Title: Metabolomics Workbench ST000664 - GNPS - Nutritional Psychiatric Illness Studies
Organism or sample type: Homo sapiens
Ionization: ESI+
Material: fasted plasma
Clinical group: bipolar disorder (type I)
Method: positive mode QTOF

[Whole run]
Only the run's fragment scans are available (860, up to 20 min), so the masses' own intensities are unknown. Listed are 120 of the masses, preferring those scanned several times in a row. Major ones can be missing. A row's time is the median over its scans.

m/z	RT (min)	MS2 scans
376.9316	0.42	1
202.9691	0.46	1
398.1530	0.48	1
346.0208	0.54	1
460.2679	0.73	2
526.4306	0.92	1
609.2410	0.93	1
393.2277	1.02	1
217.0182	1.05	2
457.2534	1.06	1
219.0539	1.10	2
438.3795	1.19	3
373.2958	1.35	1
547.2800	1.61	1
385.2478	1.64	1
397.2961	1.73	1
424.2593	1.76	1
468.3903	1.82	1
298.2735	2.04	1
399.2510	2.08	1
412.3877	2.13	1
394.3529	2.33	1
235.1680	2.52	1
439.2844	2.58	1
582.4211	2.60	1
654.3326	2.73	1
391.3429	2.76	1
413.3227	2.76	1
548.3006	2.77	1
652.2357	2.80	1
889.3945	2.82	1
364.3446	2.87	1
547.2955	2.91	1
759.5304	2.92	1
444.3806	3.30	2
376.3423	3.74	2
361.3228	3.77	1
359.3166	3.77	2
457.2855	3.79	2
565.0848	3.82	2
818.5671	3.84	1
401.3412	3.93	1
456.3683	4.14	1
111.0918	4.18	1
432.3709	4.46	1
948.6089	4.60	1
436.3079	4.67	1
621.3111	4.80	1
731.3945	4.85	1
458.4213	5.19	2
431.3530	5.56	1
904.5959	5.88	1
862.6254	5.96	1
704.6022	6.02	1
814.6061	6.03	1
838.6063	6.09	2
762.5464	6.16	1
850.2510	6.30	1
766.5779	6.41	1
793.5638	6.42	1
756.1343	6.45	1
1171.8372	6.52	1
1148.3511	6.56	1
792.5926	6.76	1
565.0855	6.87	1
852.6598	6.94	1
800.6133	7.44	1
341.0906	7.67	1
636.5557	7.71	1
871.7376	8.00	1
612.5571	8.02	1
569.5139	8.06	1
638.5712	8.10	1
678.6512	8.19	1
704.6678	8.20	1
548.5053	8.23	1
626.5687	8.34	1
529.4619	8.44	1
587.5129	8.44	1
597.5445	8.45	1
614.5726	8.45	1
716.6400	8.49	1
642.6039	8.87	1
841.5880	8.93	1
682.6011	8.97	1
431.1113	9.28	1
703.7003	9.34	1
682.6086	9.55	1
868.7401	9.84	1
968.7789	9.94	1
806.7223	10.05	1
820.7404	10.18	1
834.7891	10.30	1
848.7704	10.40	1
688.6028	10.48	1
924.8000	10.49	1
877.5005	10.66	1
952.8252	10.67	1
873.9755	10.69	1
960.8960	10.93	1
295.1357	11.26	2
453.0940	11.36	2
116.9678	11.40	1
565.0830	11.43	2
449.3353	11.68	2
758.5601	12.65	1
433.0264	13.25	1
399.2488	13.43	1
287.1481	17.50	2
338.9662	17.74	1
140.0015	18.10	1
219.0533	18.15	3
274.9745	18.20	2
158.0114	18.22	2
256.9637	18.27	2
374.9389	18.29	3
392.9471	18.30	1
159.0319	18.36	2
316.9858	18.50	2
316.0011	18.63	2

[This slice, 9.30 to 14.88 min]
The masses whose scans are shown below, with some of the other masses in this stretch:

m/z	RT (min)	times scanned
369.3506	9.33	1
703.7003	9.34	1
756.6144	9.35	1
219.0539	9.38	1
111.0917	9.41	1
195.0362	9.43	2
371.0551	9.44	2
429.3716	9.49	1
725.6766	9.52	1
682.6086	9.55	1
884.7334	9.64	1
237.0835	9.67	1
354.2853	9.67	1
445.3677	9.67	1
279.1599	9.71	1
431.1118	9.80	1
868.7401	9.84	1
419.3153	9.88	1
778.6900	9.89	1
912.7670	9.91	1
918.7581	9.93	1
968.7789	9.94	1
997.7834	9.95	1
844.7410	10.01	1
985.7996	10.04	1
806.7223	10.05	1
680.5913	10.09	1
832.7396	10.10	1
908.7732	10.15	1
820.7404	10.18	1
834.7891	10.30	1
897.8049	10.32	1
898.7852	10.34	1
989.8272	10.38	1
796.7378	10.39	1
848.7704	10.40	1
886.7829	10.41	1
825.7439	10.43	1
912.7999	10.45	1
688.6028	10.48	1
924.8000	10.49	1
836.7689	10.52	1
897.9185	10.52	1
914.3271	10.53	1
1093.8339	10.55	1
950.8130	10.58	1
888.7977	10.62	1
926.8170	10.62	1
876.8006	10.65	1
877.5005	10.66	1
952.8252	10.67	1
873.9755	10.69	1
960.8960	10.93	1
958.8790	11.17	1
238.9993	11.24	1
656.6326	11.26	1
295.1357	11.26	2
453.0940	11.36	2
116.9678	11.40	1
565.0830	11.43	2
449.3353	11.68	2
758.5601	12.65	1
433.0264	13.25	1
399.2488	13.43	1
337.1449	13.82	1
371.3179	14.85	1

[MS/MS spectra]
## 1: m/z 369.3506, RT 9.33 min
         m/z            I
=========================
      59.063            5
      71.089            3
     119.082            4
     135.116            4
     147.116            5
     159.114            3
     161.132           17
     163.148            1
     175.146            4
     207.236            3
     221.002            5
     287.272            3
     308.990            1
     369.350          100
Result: Ion formula probably C27H45+. A better scan would help confirm this.

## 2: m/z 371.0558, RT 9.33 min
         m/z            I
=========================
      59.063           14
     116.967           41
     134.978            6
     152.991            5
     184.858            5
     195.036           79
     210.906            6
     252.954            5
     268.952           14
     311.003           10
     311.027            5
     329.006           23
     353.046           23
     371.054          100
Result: Reads as metal adduct ion.

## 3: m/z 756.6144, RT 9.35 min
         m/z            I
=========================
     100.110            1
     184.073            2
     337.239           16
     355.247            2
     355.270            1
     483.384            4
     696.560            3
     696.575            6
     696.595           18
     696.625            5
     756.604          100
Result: Ion formula probably C47H82NO6+.

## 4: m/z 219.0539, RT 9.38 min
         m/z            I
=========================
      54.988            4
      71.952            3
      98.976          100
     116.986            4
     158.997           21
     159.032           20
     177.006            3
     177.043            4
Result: Reads as metal adduct ion.

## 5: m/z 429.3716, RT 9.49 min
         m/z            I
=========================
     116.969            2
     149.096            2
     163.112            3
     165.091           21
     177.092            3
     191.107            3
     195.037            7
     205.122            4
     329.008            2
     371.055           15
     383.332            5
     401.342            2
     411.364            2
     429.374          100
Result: C29H49O2+; most likely C29H48O2 as [M+H]+. No structure assigned.
Ranked candidates for C29H48O2 [M+H]+:
Cc1c(C)c2c(c(C)c1O)CCC(C)(C=CCC(C)CCCC(C)CCCC(C)C)O2, p=0.25
C=C(C)C(CCC(C)CCCC(C)C)CCC1(C)CCc2c(C)c(O)c(C)c(C)c2O1, p=0.03
other, p=0.72

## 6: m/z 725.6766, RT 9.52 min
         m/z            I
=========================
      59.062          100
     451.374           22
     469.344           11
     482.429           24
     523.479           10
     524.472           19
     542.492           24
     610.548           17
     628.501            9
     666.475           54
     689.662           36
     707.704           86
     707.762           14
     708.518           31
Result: Ion formula probably C44H89N2O5+. This ion alone may not settle the call.

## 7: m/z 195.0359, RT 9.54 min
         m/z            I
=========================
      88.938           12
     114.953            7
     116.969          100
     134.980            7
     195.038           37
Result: Reads as inorganic or metal-containing ion.

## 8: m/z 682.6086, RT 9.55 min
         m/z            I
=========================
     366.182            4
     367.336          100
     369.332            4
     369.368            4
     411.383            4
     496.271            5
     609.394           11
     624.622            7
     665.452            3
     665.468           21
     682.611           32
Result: Ion formula probably C45H78NO3+. The selected precursor is its M+2 isotope peak.

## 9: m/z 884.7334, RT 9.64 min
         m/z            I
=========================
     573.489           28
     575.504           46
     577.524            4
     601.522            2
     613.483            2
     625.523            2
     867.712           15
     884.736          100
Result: Ion formula probably C55H98NO7+.

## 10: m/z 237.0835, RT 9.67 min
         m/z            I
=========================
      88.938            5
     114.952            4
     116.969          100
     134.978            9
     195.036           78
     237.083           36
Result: Reads as inorganic or metal-containing ion.

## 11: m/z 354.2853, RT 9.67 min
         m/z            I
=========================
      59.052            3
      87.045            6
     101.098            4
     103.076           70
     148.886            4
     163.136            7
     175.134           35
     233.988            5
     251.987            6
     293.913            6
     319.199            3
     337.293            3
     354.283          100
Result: C17H40NO6+; most likely C17H36O6 as [M+NH4]+. No structure assigned. Likely class: Organooxygen compounds.
Ranked candidates for C17H36O6 [M+NH4]+:
CCCCOCCOCCOCOCCOCCOCCCC, p=0.36
other, p=0.64

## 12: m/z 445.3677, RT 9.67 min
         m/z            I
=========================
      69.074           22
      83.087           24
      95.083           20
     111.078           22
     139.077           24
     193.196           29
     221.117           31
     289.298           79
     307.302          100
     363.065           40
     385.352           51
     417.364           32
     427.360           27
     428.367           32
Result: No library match. No formula scored well. Neutral losses: H2O to 427.360.

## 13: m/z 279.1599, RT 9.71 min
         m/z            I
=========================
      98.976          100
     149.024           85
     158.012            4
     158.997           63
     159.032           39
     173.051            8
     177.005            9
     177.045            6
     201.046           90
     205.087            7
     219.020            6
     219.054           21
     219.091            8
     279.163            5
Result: Probably not a sample metabolite as such: calcium adduct ion, CaC10H27N2O4+.

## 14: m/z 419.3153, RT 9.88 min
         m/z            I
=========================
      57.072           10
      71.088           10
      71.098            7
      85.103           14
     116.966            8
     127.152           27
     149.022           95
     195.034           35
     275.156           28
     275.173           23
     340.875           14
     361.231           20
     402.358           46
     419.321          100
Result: C26H43O4+; most likely C26H42O4 as [M+H]+. No structure assigned.

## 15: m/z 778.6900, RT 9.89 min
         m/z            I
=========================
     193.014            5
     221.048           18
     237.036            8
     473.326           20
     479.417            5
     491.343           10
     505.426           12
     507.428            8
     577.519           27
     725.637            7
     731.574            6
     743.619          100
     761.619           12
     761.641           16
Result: Ion formula probably C48H92NO6+. A better scan would help confirm this.

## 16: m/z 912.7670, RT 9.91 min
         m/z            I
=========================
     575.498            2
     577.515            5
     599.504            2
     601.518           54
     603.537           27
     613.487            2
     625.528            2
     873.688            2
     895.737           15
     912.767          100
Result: Ion formula probably C57H102NO7+.

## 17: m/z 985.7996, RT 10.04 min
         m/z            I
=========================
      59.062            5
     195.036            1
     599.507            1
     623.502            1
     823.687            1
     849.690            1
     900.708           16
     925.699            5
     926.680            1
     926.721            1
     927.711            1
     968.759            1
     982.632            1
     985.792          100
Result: Ion formula probably C63H105N2O6+. This ion alone may not settle the call.

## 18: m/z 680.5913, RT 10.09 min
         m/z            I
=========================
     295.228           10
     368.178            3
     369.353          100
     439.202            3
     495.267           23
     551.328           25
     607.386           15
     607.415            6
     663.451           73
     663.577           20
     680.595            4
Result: Tentatively CCCc1oc(CCCCCCCCC(=O)OC2CCC3(C)C(=CCC4C3CCC3(C)C(C(C)CCCC(C)C)CCC43)C2)c(C)c1C or a related isomer (C45H74O3, [M+NH4]+). Some main peaks are unassigned, so the spectrum may be mixed.

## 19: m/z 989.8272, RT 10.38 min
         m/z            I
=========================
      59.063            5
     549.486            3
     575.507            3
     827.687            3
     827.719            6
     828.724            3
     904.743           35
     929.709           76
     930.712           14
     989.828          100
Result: Ion formula probably C63H109N2O6+. This ion alone may not settle the call.

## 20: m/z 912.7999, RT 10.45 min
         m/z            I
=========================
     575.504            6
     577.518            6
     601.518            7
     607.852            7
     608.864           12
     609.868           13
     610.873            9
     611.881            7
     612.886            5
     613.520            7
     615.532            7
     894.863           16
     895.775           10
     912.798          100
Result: Ion formula probably C58H106NO6+.

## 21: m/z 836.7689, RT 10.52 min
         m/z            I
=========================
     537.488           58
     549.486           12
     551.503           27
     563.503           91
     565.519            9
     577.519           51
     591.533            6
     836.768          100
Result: Lipid: TG 49:1 (C52H98O6, [M+NH4]+).

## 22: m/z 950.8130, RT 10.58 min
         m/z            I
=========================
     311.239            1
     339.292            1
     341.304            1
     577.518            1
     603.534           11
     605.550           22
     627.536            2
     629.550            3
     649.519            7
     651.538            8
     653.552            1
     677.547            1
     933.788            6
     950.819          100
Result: Lipid: TG 58:7 (C61H104O6, [M+NH4]+). Only the total of carbons and double bonds is known.

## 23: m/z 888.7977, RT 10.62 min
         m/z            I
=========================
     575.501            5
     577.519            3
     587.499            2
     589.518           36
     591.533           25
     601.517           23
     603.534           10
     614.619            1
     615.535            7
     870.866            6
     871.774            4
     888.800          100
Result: triacylglycerol; TG 53:3; C56H102O6; [M+NH4]+.

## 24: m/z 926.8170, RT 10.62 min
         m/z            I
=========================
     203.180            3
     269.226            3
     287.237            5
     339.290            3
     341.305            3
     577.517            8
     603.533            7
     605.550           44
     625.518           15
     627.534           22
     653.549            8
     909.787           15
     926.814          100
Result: Level 3: TG 56:5 | C59H104O6 | [M+NH4]+.

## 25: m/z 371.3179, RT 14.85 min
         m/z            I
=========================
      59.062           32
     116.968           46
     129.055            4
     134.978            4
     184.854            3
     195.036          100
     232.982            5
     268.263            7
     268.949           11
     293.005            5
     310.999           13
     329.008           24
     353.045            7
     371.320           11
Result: Ion formula probably C22H43O4+. This spectrum alone may not be enough to confirm it. Some main peaks are unassigned, so the spectrum may be mixed.

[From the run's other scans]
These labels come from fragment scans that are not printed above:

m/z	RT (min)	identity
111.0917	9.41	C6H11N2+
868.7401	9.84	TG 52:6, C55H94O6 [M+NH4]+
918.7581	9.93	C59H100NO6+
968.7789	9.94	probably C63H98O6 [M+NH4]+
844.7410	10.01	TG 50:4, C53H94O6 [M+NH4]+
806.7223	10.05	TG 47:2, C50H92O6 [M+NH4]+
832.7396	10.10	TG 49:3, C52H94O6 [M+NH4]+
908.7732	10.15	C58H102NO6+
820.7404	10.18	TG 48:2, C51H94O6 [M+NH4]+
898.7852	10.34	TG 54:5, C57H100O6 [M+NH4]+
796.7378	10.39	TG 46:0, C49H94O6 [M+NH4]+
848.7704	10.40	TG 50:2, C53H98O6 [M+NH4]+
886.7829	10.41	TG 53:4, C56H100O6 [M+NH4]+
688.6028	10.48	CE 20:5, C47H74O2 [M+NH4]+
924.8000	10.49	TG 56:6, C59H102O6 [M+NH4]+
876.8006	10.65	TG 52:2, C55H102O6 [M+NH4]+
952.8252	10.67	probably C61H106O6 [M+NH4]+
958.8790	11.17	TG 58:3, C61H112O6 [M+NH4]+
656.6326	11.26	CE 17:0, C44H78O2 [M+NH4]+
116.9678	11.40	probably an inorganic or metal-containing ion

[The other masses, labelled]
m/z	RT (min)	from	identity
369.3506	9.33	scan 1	tentatively C27H45+
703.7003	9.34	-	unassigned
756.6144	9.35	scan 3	tentatively C47H82NO6+
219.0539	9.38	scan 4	probably a metal adduct ion
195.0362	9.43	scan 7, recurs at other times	probably an inorganic or metal-containing ion (perhaps background, or a peak's tail)
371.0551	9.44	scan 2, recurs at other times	probably a metal adduct ion (perhaps background, or a peak's tail)
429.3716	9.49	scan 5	probably C29H48O2 [M+H]+
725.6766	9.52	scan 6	tentatively C44H89N2O5+
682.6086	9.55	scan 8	perhaps an isotope peak of C45H78NO3+
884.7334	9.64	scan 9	tentatively C55H98NO7+
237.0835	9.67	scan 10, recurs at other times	probably an inorganic or metal-containing ion (perhaps background, or a peak's tail)
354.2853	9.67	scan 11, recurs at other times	probably C17H36O6 [M+NH4]+ (perhaps background, or a peak's tail)
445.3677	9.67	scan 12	unassigned
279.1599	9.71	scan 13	probably a calcium adduct ion
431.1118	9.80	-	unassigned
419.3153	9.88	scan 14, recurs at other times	probably C26H42O4 [M+H]+ (perhaps background, or a peak's tail)
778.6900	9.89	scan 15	tentatively C48H92NO6+
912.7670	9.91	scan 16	tentatively C57H102NO7+
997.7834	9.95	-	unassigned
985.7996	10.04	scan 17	tentatively C63H105N2O6+
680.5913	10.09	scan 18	tentatively CCCc1oc(CCCCCCCCC(=O)OC2CCC3(C)C(=CCC4C3CCC3(C)C(C(C)CCCC(C)C)CCC43)C2)c(C)c1C or an isomer, C45H74O3 [M+NH4]+ (the spectrum may be mixed)
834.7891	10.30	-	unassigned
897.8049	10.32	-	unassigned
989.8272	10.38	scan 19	tentatively C63H109N2O6+
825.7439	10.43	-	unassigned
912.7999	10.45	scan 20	tentatively C58H106NO6+
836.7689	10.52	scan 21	TG 49:1, C52H98O6 [M+NH4]+
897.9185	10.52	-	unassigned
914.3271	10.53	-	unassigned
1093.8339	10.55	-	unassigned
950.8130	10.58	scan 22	TG 58:7, C61H104O6 [M+NH4]+
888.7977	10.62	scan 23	TG 53:3, C56H102O6 [M+NH4]+
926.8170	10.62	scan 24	TG 56:5, C59H104O6 [M+NH4]+
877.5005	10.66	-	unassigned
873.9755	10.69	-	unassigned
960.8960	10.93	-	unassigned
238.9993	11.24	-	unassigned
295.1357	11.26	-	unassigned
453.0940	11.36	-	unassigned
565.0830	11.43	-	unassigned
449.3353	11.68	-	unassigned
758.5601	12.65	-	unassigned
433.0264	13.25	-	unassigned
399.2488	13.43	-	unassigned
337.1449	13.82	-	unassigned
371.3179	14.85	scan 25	tentatively C22H43O4+ (the spectrum may be mixed)